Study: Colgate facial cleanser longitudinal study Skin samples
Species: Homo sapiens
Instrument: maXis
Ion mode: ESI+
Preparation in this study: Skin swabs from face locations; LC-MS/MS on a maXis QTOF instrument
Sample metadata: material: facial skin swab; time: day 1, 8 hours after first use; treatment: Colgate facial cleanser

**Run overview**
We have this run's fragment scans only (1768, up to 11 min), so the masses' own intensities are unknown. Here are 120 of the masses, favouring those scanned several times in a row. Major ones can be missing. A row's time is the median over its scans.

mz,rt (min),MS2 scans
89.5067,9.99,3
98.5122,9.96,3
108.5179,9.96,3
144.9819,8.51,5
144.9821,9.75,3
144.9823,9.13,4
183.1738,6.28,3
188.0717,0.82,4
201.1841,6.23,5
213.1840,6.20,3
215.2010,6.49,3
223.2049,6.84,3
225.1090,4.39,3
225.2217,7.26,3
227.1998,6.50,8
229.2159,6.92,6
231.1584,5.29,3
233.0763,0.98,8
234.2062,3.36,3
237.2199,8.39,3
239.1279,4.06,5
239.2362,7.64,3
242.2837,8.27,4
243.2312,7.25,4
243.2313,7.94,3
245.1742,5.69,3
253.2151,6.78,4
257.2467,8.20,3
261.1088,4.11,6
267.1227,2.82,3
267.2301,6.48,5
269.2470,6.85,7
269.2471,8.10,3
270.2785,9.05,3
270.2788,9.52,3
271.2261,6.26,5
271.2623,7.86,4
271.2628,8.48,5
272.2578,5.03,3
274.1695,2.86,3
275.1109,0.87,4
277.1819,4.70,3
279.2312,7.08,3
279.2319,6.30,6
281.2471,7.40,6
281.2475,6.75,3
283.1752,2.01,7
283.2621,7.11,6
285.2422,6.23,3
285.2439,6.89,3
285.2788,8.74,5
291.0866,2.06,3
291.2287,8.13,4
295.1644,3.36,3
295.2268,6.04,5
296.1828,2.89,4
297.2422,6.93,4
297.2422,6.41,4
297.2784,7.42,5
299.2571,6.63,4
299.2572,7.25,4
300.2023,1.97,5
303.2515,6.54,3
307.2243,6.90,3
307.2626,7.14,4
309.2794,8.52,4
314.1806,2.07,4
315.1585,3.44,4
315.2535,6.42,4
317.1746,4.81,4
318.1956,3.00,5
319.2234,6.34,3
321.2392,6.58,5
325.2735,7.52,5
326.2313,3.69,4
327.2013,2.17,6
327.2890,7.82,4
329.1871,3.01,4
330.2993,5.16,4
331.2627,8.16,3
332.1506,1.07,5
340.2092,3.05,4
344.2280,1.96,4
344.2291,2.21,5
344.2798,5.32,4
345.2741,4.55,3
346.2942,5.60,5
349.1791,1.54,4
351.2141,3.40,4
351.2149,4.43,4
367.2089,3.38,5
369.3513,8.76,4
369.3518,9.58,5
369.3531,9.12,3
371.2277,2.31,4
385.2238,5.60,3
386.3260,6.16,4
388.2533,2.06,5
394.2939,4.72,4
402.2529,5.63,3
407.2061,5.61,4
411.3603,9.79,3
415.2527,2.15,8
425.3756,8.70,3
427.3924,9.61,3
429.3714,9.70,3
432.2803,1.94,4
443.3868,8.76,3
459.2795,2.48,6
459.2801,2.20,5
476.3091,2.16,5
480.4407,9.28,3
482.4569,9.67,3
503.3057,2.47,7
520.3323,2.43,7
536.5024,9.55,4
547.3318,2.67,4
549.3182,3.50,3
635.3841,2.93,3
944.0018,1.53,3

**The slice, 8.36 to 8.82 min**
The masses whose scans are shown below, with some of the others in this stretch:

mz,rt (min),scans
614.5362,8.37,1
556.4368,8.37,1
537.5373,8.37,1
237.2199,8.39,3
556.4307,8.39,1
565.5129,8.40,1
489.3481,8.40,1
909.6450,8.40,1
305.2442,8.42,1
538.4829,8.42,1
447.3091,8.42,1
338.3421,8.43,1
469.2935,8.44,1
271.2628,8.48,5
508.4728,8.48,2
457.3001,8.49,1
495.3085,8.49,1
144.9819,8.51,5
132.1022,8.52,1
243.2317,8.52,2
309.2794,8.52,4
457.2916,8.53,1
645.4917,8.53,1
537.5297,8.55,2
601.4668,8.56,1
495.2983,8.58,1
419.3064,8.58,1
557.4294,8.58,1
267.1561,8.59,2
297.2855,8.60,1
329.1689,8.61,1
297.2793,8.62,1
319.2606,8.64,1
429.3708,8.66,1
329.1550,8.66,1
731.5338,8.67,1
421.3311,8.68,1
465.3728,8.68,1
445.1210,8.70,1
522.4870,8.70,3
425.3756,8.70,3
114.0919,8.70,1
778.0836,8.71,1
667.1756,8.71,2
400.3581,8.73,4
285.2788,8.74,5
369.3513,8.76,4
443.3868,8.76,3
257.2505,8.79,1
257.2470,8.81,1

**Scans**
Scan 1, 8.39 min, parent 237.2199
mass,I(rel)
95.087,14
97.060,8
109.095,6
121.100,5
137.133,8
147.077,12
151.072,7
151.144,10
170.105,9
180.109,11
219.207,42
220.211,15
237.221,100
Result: The ion is C16H29O+. A better scan would help confirm this.

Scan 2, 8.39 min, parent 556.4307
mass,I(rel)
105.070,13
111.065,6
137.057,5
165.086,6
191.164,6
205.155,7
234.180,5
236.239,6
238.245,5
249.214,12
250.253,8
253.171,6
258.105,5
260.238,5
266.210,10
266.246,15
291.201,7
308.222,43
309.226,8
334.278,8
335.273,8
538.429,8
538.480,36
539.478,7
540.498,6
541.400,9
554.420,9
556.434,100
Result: Fragments with one fitting formula: 105.070 C8H9+. Formula: undetermined. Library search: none.

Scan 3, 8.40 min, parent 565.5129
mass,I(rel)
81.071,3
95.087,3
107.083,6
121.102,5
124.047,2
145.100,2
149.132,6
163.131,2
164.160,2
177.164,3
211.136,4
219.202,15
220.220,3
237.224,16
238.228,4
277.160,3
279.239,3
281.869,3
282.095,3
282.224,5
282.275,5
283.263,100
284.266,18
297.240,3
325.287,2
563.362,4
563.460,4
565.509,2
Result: The ion is C36H69O4+. A better scan would help confirm this. Confidence 0.90.
Fragment ions:
121.102 C9H13+
149.132 C11H17+
283.263 C18H35O2+

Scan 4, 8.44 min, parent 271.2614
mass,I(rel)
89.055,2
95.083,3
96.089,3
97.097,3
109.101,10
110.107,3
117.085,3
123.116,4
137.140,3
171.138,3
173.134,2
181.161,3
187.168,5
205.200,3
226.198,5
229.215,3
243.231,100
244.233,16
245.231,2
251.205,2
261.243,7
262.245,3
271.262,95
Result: C17H35O2+; most likely C17H34O2 as [M+H]+. No structure assigned. Confidence 0.94. Likely class: Fatty Acyls.
Fragment ions:
109.101 C8H13+
187.168 C11H23O2+
243.231 C15H31O2+
271.262 C17H35O2+ precursor

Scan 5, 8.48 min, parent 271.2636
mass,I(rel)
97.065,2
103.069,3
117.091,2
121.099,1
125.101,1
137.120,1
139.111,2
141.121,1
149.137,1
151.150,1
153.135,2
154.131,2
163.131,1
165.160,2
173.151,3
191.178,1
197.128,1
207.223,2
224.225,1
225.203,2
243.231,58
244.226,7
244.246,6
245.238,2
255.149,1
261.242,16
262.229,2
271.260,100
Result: C17H35O2+; most likely C17H34O2 as [M+H]+. No structure assigned. Confidence 0.86. Likely class: Fatty Acyls.
Candidates for C17H34O2 [M+H]+, with the chance of each:
44% Ethyl pentadecanoate, CCCCCCCCCCCCCCC(=O)OCC
56% not listed
Fragment ions:
139.111 C9H15O+
243.231 C15H31O2+
271.260 C17H35O2+ precursor

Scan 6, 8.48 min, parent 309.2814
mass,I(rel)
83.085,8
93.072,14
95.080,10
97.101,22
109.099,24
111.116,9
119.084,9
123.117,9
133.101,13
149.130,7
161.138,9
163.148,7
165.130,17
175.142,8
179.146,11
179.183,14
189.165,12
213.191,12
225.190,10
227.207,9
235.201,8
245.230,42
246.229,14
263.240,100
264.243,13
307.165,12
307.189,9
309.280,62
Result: Precursor loses C2H6O to 263.240. Fragments with one fitting formula: 163.148 C12H19+, 97.101 C7H13+, 83.085 C6H11+. Formula: undetermined. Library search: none.

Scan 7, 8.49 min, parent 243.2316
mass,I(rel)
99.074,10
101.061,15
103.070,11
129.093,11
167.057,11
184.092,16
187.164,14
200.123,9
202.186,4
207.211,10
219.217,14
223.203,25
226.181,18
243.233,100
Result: Best ion formula, uncertain: C15H31O2+. May be an in-source fragment.

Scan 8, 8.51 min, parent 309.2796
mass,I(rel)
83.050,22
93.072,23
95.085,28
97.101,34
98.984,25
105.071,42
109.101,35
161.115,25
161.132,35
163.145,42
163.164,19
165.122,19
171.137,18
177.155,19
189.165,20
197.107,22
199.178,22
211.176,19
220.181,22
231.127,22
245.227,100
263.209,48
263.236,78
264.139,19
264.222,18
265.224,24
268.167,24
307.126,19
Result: Precursor loses C2H7N to 264.222. Fragments with one fitting formula: 109.101 C8H13+, 97.101 C7H13+, 95.085 C7H11+. Formula: undetermined. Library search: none.

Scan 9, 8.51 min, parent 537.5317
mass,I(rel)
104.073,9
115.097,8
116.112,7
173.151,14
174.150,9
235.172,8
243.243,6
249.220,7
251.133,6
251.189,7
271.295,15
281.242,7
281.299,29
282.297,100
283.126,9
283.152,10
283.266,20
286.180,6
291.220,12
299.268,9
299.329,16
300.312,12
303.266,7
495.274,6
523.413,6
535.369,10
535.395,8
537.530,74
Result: Best ion formula, uncertain: C34H69N2O2+. A better scan would help confirm this. Much of the strong signal is not assigned to this ion.

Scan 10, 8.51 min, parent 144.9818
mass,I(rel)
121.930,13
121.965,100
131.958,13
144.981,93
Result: Best ion formula, uncertain: C2H7ClO3P+. Much of the strong signal is not assigned to this ion.

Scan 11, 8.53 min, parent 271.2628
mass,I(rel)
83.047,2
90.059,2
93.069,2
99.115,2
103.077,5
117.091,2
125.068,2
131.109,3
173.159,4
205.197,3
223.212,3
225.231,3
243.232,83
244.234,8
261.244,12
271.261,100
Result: C17H35O2+; most likely C17H34O2 as [M+H]+. No structure assigned. Confidence 0.95.
Fragment ions:
243.232 C15H31O2+
271.261 C17H35O2+ precursor

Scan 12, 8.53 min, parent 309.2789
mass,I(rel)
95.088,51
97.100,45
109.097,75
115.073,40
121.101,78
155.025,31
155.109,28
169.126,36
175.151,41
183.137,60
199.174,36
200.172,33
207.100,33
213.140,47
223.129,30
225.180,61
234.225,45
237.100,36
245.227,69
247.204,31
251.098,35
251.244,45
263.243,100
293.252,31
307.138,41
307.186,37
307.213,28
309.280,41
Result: Best ion formula, uncertain: C20H37O2+. Much of the strong signal is not assigned to this ion.

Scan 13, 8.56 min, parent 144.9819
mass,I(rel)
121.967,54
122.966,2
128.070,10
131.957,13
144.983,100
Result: Best ion formula, uncertain: C5H2N2NaS+. A better scan would help confirm this.

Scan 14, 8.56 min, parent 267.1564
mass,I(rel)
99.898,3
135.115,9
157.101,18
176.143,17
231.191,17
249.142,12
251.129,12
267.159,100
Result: Best ion formula, uncertain: C15H23O4+. A better scan would help confirm this.

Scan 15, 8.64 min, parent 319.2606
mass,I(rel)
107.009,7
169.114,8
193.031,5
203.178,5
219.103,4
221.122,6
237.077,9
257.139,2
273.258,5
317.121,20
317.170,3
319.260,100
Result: The ion is C19H36NaO2+. This ion alone may not settle the call.

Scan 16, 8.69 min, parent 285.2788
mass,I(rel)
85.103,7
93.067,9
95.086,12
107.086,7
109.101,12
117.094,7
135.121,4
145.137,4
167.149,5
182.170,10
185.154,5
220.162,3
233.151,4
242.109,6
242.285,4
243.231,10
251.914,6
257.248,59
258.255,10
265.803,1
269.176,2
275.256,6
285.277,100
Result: [M+H]+ of C18H36O2; a weak lead is ethyl hexadecanoate, CCCCCCCCCCCCCCCC(=O)OCC or something close to it. Confidence 0.64.
Candidates for C18H36O2 [M+H]+, with the chance of each:
43% ethyl hexadecanoate, CCCCCCCCCCCCCCCC(=O)OCC
7% propyl pentadecanoate, CCCCCCCCCCCCCCC(=O)OCCC
50% not listed
Fragment ions:
95.086 C7H11+
107.086 C8H11+
109.101 C8H13+
185.154 C11H21O2+
243.231 C15H31O2+
257.248 C16H33O2+
285.277 C18H37O2+ precursor

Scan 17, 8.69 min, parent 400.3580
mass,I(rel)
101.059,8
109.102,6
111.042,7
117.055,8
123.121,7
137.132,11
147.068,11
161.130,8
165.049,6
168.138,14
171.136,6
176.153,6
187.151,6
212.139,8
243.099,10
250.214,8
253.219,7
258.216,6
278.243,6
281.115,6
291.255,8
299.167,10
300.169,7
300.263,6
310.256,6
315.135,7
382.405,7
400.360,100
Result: Best ion formula, uncertain: C27H46NO+. A better scan would help confirm this.

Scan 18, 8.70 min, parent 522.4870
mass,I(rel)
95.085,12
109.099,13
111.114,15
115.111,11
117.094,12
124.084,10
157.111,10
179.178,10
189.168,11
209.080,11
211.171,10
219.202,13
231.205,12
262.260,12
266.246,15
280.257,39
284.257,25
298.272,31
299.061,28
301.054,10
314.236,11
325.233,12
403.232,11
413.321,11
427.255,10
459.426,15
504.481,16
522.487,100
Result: Best ion formula, uncertain: C33H64NO3+.

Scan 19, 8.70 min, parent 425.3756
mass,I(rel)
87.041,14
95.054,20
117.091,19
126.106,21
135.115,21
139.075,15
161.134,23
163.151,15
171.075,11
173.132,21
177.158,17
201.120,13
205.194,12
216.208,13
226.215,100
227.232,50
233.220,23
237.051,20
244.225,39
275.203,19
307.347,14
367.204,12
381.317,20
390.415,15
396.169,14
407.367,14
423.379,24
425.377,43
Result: The ion is C30H49O+. A better scan would help confirm this. Much of the strong signal is not assigned to this ion.

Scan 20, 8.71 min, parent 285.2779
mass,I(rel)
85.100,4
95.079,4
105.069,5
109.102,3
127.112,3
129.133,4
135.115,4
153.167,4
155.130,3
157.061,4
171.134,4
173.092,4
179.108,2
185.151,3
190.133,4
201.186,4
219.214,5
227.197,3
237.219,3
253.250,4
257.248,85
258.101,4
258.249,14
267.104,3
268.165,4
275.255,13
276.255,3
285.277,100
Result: [M+H]+ of C18H36O2; a weak lead is ethyl hexadecanoate, CCCCCCCCCCCCCCCC(=O)OCC or something close to it. Confidence 0.68. Likely class: Fatty Acyls.
Fragment ions:
85.100 C6H13+
135.115 C10H15+
201.186 C12H25O2+
253.250 C17H33O+
257.248 C16H33O2+
285.277 C18H37O2+ precursor

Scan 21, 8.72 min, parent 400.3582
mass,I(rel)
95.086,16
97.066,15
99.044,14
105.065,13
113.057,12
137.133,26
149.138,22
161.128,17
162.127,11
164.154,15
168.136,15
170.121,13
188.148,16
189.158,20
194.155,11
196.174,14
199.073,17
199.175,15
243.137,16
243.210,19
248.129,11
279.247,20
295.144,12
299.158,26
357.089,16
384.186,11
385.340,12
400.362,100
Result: Fragments with one fitting formula: 162.127 C11H16N+, 137.133 C10H17+, 105.065 C3H9N2O2+, 97.066 C6H9O+, 95.086 C7H11+. Formula: undetermined. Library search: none.

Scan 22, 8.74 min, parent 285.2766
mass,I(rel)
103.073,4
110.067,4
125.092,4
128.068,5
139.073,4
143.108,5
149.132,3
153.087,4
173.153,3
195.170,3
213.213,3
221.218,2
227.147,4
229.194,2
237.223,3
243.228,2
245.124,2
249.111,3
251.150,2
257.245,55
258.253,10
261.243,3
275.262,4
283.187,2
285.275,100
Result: Precursor loses C2H4 to 257.245. Formula: undetermined. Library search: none.

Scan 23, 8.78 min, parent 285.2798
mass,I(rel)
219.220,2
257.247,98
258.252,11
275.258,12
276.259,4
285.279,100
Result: Likely ethyl hexadecanoate, CCCCCCCCCCCCCCCC(=O)OCC or a close isomer (C18H36O2, [M+H]+). Confidence 0.73. Likely class: Fatty Acyls.
Fragment ions:
257.247 C16H33O2+
285.279 C18H37O2+ precursor

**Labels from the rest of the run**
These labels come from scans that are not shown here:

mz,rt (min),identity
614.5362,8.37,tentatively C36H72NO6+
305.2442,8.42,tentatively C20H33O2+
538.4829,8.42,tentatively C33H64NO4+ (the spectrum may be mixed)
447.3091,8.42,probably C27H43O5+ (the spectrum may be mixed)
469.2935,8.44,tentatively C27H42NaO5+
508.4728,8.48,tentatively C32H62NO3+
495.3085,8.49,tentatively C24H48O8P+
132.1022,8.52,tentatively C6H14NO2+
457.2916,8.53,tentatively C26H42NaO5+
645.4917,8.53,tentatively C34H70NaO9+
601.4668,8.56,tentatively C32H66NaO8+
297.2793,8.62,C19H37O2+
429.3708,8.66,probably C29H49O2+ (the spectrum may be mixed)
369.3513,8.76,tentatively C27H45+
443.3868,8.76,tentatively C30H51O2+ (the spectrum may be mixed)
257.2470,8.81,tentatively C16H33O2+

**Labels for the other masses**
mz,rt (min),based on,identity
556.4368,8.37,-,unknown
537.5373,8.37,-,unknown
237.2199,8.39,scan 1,probably C16H29O+
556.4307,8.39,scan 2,unknown
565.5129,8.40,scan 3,probably C36H69O4+
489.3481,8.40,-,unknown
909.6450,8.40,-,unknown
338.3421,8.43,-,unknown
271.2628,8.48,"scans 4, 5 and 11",probably C17H34O2 [M+H]+
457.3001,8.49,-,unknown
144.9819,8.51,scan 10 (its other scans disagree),tentatively C2H7ClO3P+ (the spectrum may be mixed)
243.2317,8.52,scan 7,tentatively C15H31O2+
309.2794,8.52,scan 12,tentatively C20H37O2+ (the spectrum may be mixed)
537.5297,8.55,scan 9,tentatively C34H69N2O2+ (the spectrum may be mixed)
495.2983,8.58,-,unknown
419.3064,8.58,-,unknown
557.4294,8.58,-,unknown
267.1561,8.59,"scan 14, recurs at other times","tentatively C15H23O4+ (perhaps background, or a peak's tail)"
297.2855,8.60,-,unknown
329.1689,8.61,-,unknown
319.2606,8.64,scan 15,probably C19H36NaO2+
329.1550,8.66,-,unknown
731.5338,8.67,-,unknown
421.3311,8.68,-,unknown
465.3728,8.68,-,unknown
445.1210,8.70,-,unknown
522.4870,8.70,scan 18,tentatively C33H64NO3+
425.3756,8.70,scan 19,probably C30H49O+ (the spectrum may be mixed)
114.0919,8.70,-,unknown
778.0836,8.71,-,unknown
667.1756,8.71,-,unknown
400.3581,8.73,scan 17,tentatively C27H46NO+
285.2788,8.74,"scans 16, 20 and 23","likely ethyl hexadecanoate or an isomer, C18H36O2 [M+H]+"
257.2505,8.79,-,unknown